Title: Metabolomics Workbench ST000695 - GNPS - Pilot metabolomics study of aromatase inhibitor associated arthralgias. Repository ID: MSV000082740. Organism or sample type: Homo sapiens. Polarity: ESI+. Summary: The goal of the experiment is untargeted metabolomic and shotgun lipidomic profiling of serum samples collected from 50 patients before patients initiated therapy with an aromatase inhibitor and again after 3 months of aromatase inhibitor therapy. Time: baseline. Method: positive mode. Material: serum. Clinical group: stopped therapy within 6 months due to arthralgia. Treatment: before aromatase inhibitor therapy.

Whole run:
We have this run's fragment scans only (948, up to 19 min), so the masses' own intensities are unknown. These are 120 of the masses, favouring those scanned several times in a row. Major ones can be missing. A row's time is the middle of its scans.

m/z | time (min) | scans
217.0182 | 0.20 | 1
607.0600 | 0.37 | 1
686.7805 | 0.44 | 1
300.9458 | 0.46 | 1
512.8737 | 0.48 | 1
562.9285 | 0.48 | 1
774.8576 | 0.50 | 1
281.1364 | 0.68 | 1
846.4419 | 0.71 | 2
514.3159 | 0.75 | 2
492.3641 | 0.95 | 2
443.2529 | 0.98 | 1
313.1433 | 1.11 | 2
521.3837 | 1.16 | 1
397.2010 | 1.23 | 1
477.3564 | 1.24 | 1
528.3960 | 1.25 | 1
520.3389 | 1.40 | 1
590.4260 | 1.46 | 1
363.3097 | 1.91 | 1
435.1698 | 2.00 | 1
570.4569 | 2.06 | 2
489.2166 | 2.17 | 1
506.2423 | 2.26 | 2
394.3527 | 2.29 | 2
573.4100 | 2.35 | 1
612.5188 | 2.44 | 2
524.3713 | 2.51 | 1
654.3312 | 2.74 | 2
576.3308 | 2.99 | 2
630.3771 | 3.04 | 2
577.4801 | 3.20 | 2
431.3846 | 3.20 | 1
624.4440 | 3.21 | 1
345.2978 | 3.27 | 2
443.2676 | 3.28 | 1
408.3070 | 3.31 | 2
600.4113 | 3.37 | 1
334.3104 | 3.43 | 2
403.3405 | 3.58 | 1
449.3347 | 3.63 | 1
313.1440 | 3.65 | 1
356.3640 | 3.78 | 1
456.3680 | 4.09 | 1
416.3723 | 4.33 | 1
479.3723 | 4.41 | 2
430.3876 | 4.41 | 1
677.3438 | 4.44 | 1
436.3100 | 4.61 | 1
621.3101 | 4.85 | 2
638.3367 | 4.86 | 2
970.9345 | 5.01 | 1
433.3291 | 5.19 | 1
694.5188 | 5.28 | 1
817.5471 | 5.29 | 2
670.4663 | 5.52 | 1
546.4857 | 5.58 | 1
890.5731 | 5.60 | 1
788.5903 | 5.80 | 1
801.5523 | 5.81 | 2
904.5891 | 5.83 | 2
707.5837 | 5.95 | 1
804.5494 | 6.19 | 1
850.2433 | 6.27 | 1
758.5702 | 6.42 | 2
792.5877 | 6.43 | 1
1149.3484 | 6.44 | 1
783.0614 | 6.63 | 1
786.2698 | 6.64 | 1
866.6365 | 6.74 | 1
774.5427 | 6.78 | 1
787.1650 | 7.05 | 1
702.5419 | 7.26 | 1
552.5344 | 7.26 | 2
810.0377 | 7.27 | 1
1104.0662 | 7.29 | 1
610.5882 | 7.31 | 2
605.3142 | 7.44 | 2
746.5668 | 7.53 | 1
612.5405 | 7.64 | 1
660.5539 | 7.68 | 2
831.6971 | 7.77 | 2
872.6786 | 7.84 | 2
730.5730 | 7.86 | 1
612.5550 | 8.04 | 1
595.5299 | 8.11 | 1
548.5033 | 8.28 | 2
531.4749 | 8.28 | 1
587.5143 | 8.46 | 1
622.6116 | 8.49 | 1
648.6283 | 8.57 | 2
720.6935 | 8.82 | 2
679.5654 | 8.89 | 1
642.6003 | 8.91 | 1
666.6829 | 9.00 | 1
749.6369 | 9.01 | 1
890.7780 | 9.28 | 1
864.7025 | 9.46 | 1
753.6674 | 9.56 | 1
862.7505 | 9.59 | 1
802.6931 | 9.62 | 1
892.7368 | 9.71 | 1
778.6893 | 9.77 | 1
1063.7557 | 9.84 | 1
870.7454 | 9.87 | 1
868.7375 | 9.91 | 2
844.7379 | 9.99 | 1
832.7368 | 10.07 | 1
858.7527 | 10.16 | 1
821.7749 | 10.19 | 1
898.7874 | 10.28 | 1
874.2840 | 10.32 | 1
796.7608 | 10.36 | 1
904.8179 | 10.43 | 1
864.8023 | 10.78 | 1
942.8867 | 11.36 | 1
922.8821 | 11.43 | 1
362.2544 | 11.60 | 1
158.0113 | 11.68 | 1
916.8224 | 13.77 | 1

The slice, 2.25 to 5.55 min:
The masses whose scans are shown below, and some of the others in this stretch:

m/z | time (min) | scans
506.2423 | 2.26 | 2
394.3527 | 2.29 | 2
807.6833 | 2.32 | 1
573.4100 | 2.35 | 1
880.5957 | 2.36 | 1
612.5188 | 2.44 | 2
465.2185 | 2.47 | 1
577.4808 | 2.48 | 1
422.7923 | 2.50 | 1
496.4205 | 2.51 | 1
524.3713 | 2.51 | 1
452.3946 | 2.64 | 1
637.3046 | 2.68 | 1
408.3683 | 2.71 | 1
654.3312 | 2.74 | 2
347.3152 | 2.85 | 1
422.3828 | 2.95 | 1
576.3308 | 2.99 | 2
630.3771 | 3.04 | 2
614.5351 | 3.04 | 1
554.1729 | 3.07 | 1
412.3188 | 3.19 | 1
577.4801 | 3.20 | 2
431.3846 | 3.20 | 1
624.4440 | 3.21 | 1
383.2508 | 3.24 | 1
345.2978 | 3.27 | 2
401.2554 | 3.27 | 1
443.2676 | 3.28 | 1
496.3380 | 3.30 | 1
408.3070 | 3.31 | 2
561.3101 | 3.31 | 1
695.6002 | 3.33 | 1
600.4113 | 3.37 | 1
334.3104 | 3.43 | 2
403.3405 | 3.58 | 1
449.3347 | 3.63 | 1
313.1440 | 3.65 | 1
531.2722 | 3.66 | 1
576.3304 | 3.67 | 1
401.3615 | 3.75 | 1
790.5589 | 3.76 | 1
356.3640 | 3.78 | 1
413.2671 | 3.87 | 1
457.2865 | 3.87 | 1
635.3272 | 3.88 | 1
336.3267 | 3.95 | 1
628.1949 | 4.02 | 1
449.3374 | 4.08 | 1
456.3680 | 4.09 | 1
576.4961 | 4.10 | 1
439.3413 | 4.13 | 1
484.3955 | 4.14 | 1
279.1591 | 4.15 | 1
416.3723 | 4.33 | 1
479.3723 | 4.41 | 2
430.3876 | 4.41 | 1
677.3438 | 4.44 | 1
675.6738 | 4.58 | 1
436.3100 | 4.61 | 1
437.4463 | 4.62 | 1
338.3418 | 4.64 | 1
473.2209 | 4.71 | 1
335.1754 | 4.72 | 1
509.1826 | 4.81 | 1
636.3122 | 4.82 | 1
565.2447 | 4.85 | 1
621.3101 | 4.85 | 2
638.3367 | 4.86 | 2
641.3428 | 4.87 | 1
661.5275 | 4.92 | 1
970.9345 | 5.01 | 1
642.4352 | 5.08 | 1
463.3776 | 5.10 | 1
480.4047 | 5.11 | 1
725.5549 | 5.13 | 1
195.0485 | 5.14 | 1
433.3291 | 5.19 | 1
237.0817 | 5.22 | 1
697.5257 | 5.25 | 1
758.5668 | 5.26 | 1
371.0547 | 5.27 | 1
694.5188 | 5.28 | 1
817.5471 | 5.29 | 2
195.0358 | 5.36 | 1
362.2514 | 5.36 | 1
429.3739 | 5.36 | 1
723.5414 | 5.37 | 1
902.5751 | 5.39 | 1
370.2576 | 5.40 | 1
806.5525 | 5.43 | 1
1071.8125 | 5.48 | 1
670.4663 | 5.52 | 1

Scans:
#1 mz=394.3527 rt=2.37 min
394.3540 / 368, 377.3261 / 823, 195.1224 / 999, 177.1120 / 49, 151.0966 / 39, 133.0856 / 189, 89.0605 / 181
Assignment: C21H48NO5+; most likely C21H44O5 as [M+NH4]+. No structure assigned. Confidence 0.95. Likely class: Organooxygen compounds.
Ranked candidates for C21H44O5 [M+NH4]+: 2-[2-[2-(2-tridecoxyethoxy)ethoxy]ethoxy]ethanol, CCCCCCCCCCCCCOCCOCCOCCOCCO, p=0.26; 2-[2-[2-[2-(11-methyldodecoxy)ethoxy]ethoxy]ethoxy]ethanol, CC(C)CCCCCCCCCCOCCOCCOCCOCCO, p=0.03; not listed, p=0.71

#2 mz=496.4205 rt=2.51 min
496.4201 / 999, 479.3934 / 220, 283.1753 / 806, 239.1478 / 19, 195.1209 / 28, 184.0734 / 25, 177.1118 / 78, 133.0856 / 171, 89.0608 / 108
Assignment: C26H58NO7+; most likely C26H54O7 as [M+NH4]+. No structure assigned. Confidence 0.99. Likely class: Organooxygen compounds.

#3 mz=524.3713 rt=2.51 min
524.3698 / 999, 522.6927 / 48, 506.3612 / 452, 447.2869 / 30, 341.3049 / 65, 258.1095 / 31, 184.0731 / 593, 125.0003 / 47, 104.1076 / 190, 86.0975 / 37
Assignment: Fragments are those of a lysophosphatidylcholine. Mass fits LPC 18:0, C26H54NO7P, as [M+H]+. Branching and the place of the chain on the backbone are not determined.

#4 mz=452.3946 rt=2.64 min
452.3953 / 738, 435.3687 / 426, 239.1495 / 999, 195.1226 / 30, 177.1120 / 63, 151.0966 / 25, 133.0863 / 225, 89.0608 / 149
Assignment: C24H54NO6+; most likely C24H50O6 as [M+NH4]+. No structure assigned. Confidence 0.98. Likely class: Organooxygen compounds.
Ranked candidates for C24H50O6 [M+NH4]+: CCCCCCCCCCCCCCOCCOCCOCCOCCOCCO, p=0.43; CCCCCCCCCCCCC(C)OCCOCCOCCOCCOCCO (in silico), p=0.05; not listed, p=0.52

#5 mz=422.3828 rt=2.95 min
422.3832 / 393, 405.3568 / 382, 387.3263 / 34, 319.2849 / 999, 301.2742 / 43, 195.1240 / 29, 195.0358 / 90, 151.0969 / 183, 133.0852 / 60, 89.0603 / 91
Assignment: Fragment formulas: 405.3568 C23H49O5+, 319.2849 C18H39O4+, 151.0969 C6H15O4+. C23H52NO5+; most likely C23H48O5 as [M+NH4]+. No structure assigned. Confidence 0.97. Likely class: Organooxygen compounds.

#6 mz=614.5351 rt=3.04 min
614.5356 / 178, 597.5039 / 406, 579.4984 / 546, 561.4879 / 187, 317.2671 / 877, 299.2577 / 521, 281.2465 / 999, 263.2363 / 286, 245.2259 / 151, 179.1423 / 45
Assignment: Fragment formulas: 317.2671 C18H37O4+, 281.2465 C18H33O2+. Ion formula C36H72NO6+; adduct and structure open. Confidence 0.95.

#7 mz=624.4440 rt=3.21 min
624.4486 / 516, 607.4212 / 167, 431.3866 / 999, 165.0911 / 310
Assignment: Assigned ions: 607.4212 C35H59O8+, 431.3866 C29H51O2+, 165.0911 C10H13O2+. C35H62NO8+; most likely C35H58O8 as [M+NH4]+. No structure assigned. Confidence 1.00. Likely class: Prenol lipids.
Ranked candidates for C35H58O8 [M+NH4]+: Cc1c(C)c2c(c(C)c1OC1OC(C(=O)O)C(O)C(O)C1O)CCC(C)(CCCC(C)CCCC(C)CCCC(C)C)O2 (in silico), p=0.23; not listed, p=0.77

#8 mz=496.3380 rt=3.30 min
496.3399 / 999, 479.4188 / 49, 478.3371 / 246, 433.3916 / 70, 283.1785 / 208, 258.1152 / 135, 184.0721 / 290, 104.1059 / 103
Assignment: Lipid: LPC 16:0 (C24H50NO7P, [M+H]+). Branching and the place of the chain on the backbone are not determined.

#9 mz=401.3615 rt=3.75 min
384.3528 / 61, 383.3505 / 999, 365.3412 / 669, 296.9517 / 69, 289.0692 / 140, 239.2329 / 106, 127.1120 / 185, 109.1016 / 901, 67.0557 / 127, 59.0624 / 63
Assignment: Fragments: 383.3505 C24H47O3+, 365.3412 C24H45O2+, 109.1016 C8H13+. C24H49O4+; most likely C24H48O4 as [M+H]+. No structure assigned. Confidence 0.98. Likely class: Fatty Acyls.

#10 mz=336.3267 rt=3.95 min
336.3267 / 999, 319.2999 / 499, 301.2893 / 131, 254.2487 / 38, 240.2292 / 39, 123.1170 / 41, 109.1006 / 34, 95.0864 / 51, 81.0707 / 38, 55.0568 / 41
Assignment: Assigned product ions: 319.2999 C22H39O+, 301.2893 C22H37+, 123.1170 C9H15+, 95.0864 C7H11+. Ion formula C22H42NO+; adduct and structure open. Confidence 0.99.

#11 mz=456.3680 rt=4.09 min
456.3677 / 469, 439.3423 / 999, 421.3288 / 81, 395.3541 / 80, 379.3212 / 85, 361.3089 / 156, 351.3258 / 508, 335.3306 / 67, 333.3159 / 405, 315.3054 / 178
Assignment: Peaks explained: 439.3423 C26H47O5+, 379.3212 C24H43O3+, 361.3089 C24H41O2+, 351.3258 C23H43O2+, 333.3159 C23H41O+, 315.3054 C23H39+. C26H50NO5+; most likely C26H46O5 as [M+NH4]+. No structure assigned. Confidence 0.99. Likely class: Fatty Acyls.
Ranked candidates for C26H46O5 [M+NH4]+: CCCCCCCCCCCCCCCCCC=C1CC(CO)(COC(C)=O)OC1=O, p=0.46; not listed, p=0.54

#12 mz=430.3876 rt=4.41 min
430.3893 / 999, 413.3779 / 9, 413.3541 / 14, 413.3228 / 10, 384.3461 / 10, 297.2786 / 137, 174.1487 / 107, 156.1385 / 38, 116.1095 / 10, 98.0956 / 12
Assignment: C25H52NO4+; most likely C25H51NO4 as [M+H]+. No structure assigned. Confidence 0.96. Likely class: Fatty Acyls.
Ranked candidates for C25H51NO4 [M+H]+: CCCCCCCCCCCCCCCC(=O)OC(C)CN(CC(C)O)CC(C)O (in silico), p=0.17; not listed, p=0.83

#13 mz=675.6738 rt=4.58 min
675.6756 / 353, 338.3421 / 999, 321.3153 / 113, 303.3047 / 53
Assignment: Ion formula C44H87N2O2+; adduct and structure open. Confidence 0.98. Likely class: Fatty Acyls.

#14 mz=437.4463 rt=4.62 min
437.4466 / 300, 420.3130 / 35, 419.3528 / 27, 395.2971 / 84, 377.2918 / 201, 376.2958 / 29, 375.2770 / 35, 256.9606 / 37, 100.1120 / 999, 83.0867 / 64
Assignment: C28H57N2O+; most likely C28H56N2O as [M+H]+. No structure assigned. Confidence 0.94.

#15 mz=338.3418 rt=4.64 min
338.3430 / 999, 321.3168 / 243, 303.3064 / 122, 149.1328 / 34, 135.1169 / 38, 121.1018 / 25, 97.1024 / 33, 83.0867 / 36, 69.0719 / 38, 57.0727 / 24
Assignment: Assigned product ions: 321.3168 C22H41O+, 303.3064 C22H39+, 135.1169 C10H15+, 83.0867 C6H11+. Ion formula C22H44NO+; adduct and structure open. Confidence 1.00. Likely class: Fatty Acyls.

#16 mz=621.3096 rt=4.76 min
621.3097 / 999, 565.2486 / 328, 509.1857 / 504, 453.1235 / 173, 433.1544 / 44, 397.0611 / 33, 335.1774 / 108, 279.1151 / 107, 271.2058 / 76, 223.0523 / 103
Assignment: Fragment formulas: 565.2486 C29H43O7P2+, 509.1857 C25H35O7P2+, 453.1235 C21H27O7P2+, 335.1774 C19H28O3P+. C33H51O7P2+; most likely C33H50O7P2 as [M+H]+. No structure assigned. Confidence 0.95. Likely class: Benzene and substituted derivatives.

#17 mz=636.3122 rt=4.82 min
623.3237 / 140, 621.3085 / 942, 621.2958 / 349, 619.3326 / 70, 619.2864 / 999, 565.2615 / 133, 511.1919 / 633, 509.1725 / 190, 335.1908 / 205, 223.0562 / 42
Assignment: Precursor loses NH3 to 619.2864. Candidate ion formulas, none certain: C39H44FN3O2P+, score 0.15. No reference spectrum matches.

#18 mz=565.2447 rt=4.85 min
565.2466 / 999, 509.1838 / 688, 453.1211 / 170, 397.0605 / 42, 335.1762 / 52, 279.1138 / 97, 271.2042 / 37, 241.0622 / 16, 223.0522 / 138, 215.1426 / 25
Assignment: Precursor loses C4H8 to 509.1838. Peaks explained: 509.1838 C25H35O7P2+, 453.1211 C21H27O7P2+, 397.0605 C17H19O7P2+, 223.0522 C11H12O3P+. Ion formula probably C29H43O7P2+. Confidence 0.58.

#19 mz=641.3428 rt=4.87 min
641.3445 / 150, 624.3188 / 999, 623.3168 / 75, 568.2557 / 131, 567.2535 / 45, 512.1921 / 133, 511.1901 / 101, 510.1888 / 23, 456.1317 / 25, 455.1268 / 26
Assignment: Precursor loses NH3 to 624.3188. Candidate ion formulas, none certain: C39H44F3N4O+, score 0.11. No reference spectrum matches.

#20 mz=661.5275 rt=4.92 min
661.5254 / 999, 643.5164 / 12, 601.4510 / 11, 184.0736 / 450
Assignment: C36H74N2O6P+; most likely C36H73N2O6P as [M+H]+. No structure assigned. Confidence 0.99. Likely class: Sphingolipids.

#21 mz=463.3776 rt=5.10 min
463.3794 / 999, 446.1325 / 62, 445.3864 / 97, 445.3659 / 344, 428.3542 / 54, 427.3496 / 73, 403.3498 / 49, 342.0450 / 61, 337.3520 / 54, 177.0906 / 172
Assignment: Precursor loses H2O to 445.3659. Fragment formulas: 445.3659 C29H49O3+, 177.0906 C11H13O2+. C29H51O4+; most likely C29H50O4 as [M+H]+. No structure assigned. Confidence 0.76.
Ranked candidates for C29H50O4 [M+H]+: Alpha-Tocospiro A, CC(=O)C1(O)C(C)=C(C)C(=O)C12CCC(C)(CCCC(C)CCCC(C)CCCC(C)C)O2, p=0.40; CC(=O)C12OC(C)(CCCC(C)CCCC(C)CCCC(C)C)CCC1(O)C(=O)C(C)=C2C, p=0.08; CC1=C2CCC(C)(CCCC(C)CCCC(C)CCCC(C)C)OC23OC3(C)C(C)(O)C1=O, p=0.07; not listed, p=0.45

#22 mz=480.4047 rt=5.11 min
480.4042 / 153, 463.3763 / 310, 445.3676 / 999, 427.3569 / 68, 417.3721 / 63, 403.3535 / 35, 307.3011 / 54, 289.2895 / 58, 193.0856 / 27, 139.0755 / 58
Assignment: Elutes with scan 21, and the two masses fit one molecule, C29H50O4, as [M+H]+ there and [M+NH4]+ here. So this ion is probably C29H54NO4+.

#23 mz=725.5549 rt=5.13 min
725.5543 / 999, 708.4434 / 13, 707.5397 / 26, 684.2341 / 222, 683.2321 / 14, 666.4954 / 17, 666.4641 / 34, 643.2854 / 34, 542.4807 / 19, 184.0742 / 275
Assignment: C41H78N2O6P+; most likely C41H77N2O6P as [M+H]+. No structure assigned.

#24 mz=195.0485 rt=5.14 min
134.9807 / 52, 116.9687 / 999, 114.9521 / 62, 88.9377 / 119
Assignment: Reads as inorganic or metal-containing ion. Confidence 0.80.

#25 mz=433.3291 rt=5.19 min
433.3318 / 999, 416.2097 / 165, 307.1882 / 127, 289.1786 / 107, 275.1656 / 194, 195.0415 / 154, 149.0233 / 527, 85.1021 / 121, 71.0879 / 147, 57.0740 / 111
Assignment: C27H45O4+; most likely C27H44O4 as [M+H]+. No structure assigned. Confidence 0.95.
Ranked candidates for C27H44O4 [M+H]+: 2-O-decyl 1-O-nonyl benzene-1,2-dicarboxylate, CCCCCCCCCCOC(=O)c1ccccc1C(=O)OCCCCCCCCC, p=0.07; C=CC(C)(C)OC(=O)C(C)C1CCC2C3C(O)CC4CC(O)CCC4(C)C3CCC12C, p=0.05; not listed, p=0.88

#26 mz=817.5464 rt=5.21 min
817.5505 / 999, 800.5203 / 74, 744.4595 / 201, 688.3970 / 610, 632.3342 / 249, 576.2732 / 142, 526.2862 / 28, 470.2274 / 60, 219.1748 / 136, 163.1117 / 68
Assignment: Precursor loses NH3 to 800.5203. Ion formula probably C48H73N4O7+. Confidence 0.72. Likely class: Benzene and substituted derivatives. A better scan would help confirm this.

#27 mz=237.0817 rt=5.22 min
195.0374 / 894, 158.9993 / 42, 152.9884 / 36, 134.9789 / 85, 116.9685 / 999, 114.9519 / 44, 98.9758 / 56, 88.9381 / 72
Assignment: Reads as inorganic or metal-containing ion. Confidence 0.93.

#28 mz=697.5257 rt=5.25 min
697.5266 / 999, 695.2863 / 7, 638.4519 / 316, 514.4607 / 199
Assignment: [M+Na]+ of SM 32:1;O2, C37H75N2O6P. Confidence 0.96.

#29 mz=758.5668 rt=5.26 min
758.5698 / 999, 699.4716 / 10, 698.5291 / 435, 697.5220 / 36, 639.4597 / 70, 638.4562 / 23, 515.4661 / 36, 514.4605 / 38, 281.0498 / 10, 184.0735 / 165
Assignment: [M+H]+ of PC 34:2, C42H80NO8P. Confidence 0.96.

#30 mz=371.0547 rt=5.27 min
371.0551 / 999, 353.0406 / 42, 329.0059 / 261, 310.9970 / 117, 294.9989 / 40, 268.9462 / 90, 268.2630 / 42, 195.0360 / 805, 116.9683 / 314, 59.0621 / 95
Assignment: Reads as metal adduct ion. Confidence 0.78.

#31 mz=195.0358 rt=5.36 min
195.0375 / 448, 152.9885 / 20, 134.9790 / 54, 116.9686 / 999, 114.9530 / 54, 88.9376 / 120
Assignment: Reads as inorganic or metal-containing ion. Confidence 0.80.

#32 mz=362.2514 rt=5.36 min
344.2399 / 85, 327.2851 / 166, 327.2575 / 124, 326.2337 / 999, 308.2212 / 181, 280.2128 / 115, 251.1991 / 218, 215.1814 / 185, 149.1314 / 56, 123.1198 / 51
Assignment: Precursor loses 3 H2O to 308.2212. Candidate ion formulas, none certain: C18H36NO6+, score 0.50. The first would be C18H35NO6 as [M+H]+. Under C18H36NO6+: peaks explained: 326.2337 C18H32NO4+, 308.2212 C18H30NO3+. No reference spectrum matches.

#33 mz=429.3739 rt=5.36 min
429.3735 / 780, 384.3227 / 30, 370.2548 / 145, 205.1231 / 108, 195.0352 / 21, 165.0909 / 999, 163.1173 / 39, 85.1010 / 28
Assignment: Ion formula C29H49O2+; adduct and structure open. Confidence 0.98. Likely class: Prenol lipids.
Ranked candidates for C29H48O2 [M+H]+: Cc1c(C)c2c(c(C)c1O)CCC(C)(C=CCC(C)CCCC(C)CCCC(C)C)O2, p=0.26; not listed, p=0.74

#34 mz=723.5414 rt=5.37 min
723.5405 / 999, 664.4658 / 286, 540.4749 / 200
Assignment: A weak lead: SM 34:2;O2, C39H77N2O6P, [M+Na]+. Confidence 0.55.

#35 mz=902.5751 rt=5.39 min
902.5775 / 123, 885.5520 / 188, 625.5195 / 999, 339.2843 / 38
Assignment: Lipid: PI 38:5 (C47H81O13P, [M+NH4]+). Only the total of carbons and double bonds is known.

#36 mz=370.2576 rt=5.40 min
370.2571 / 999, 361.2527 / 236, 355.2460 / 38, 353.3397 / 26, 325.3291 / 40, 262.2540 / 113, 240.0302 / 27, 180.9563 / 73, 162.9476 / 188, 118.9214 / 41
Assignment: No confident formula. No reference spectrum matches.

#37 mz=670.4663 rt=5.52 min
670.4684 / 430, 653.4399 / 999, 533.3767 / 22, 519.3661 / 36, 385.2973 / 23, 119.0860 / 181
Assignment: Precursor loses NH3 to 653.4399. C40H64NO7+; most likely C40H60O7 as [M+NH4]+. No structure assigned. A better scan would help confirm this. Confidence 0.73.
Ranked candidates for C40H60O7 [M+NH4]+: CCCCCCCCCCCCCCCCCC(=O)OCC(O)C1OC(c2ccc(C)cc2)OC2COC(c3ccc(C)cc3)OC21, p=0.27; not listed, p=0.73

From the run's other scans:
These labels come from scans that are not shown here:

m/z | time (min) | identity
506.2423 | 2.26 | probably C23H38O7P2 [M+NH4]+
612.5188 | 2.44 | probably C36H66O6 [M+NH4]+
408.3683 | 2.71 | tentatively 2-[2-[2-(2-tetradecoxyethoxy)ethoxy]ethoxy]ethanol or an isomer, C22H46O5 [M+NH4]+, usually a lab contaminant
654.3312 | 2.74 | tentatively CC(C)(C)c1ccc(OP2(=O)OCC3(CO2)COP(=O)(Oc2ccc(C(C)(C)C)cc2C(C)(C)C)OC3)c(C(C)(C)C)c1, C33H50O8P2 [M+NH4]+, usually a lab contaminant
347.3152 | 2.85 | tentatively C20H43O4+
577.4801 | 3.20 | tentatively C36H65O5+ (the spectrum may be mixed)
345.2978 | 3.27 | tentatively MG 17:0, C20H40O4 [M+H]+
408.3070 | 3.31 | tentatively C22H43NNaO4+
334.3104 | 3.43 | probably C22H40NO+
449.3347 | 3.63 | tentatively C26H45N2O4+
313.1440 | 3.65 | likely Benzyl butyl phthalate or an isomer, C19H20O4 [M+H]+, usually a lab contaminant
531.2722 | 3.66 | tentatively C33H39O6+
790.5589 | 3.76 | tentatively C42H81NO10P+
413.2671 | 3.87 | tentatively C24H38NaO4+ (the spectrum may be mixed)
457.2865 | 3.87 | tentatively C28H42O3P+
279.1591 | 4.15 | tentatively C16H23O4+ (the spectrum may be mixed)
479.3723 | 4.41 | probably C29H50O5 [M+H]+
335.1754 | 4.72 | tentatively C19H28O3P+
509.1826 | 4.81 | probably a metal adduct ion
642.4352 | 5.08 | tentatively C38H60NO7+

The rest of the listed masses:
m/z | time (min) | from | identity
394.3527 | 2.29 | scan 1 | probably C21H44O5 [M+NH4]+
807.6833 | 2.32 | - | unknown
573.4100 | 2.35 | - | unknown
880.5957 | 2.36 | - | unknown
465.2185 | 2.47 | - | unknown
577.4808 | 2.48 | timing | probably [M+H-H2O]+ of the molecule that gives 612.5188 (C36H66O6)
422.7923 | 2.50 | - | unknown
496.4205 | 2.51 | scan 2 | probably C26H54O7 [M+NH4]+, in a PEG-type series, so probably a contaminant
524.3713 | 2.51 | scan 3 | LPC 18:0, C26H54NO7P [M+H]+
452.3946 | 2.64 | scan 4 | probably C24H50O6 [M+NH4]+, in a PEG-type series, so probably a contaminant
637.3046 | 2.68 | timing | probably [M+H]+ of the molecule that gives 654.3312 (C33H50O8P2), usually a lab contaminant
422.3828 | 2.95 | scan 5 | probably C23H48O5 [M+NH4]+
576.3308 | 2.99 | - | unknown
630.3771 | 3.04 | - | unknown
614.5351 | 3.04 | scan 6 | C36H72NO6+
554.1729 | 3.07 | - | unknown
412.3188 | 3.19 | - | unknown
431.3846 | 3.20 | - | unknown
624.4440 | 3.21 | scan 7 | probably C35H58O8 [M+NH4]+
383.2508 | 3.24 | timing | probably [M+K]+ of the molecule that gives 345.2978 (tentatively MG 17:0)
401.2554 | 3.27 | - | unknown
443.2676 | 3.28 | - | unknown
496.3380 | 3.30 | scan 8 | LPC 16:0, C24H50NO7P [M+H]+
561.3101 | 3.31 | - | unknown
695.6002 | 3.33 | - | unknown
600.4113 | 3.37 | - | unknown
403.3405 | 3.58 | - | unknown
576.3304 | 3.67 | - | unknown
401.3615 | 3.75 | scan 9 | probably C24H48O4 [M+H]+
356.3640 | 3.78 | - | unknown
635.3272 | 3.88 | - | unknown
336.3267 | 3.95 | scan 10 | C22H42NO+
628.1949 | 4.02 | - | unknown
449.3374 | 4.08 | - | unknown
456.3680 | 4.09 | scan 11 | probably C26H46O5 [M+NH4]+
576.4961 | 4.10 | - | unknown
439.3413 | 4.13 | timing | probably [M+H]+ of the molecule that gives 456.3680 (C26H46O5)
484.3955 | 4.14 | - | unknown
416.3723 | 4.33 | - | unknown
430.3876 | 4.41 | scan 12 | probably C25H51NO4 [M+H]+
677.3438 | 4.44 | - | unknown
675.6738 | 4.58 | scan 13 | C44H87N2O2+
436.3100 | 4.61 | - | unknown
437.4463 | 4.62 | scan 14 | probably C28H56N2O [M+H]+
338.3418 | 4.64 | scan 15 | C22H44NO+
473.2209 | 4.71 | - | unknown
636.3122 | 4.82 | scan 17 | unknown
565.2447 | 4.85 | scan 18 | tentatively C29H43O7P2+
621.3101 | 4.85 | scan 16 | probably C33H50O7P2 [M+H]+
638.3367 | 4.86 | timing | probably [M+NH4]+ of the molecule that gives 621.3101 (C33H50O7P2)
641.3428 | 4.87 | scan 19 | unknown
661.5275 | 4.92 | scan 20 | probably C36H73N2O6P [M+H]+
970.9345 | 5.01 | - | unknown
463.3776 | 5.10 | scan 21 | probably C29H50O4 [M+H]+
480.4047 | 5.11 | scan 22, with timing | probably [M+NH4]+ of the molecule that gives 463.3776 (C29H50O4)
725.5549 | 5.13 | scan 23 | probably C41H77N2O6P [M+H]+
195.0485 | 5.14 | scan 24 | probably an inorganic or metal-containing ion
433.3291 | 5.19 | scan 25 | probably C27H44O4 [M+H]+
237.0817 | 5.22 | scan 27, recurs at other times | probably an inorganic or metal-containing ion (perhaps background, or a peak's tail)
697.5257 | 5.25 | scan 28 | SM 32:1;O2, C37H75N2O6P [M+Na]+
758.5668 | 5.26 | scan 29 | PC 34:2, C42H80NO8P [M+H]+
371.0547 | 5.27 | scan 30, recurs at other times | probably a metal adduct ion (perhaps background, or a peak's tail)
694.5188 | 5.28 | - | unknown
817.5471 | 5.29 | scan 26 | tentatively C48H73N4O7+
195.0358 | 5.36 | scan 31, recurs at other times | probably an inorganic or metal-containing ion (perhaps background, or a peak's tail)
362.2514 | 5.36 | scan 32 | unknown
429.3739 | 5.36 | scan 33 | C29H49O2+
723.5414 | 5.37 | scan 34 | tentatively SM 34:2;O2, C39H77N2O6P [M+Na]+
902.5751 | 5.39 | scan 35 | PI 38:5, C47H81O13P [M+NH4]+
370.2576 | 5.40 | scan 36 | unknown
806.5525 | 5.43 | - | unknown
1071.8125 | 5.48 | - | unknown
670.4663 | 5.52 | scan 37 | probably C40H60O7 [M+NH4]+

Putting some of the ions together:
- At 2.44 min, 2 masses probably come from one molecule, C36H66O6: 612.5188 [M+NH4]+ and 577.4808 [M+H-H2O]+.
- At 2.74 min, 2 masses probably come from one molecule, tentatively CC(C)(C)c1ccc(OP2(=O)OCC3(CO2)COP(=O)(Oc2ccc(C(C)(C)C)cc2C(C)(C)C)OC3)c(C(C)(C)C)c1 (C33H50O8P2), usually a lab contaminant: 654.3312 [M+NH4]+ and 637.3046 [M+H]+.
- At 3.27 min, 2 masses probably come from one molecule, tentatively MG 17:0 (C20H40O4): 345.2978 [M+H]+ and 383.2508 [M+K]+.
- At 4.09 min, 2 masses probably come from one molecule, C26H46O5: 456.3680 [M+NH4]+ and 439.3413 [M+H]+.
- At 4.85 min, 2 masses probably come from one molecule, C33H50O7P2: 621.3101 [M+H]+ and 638.3367 [M+NH4]+.
- At 5.10 min, 2 masses probably come from one molecule, C29H50O4: 463.3776 [M+H]+ and 480.4047 [M+NH4]+.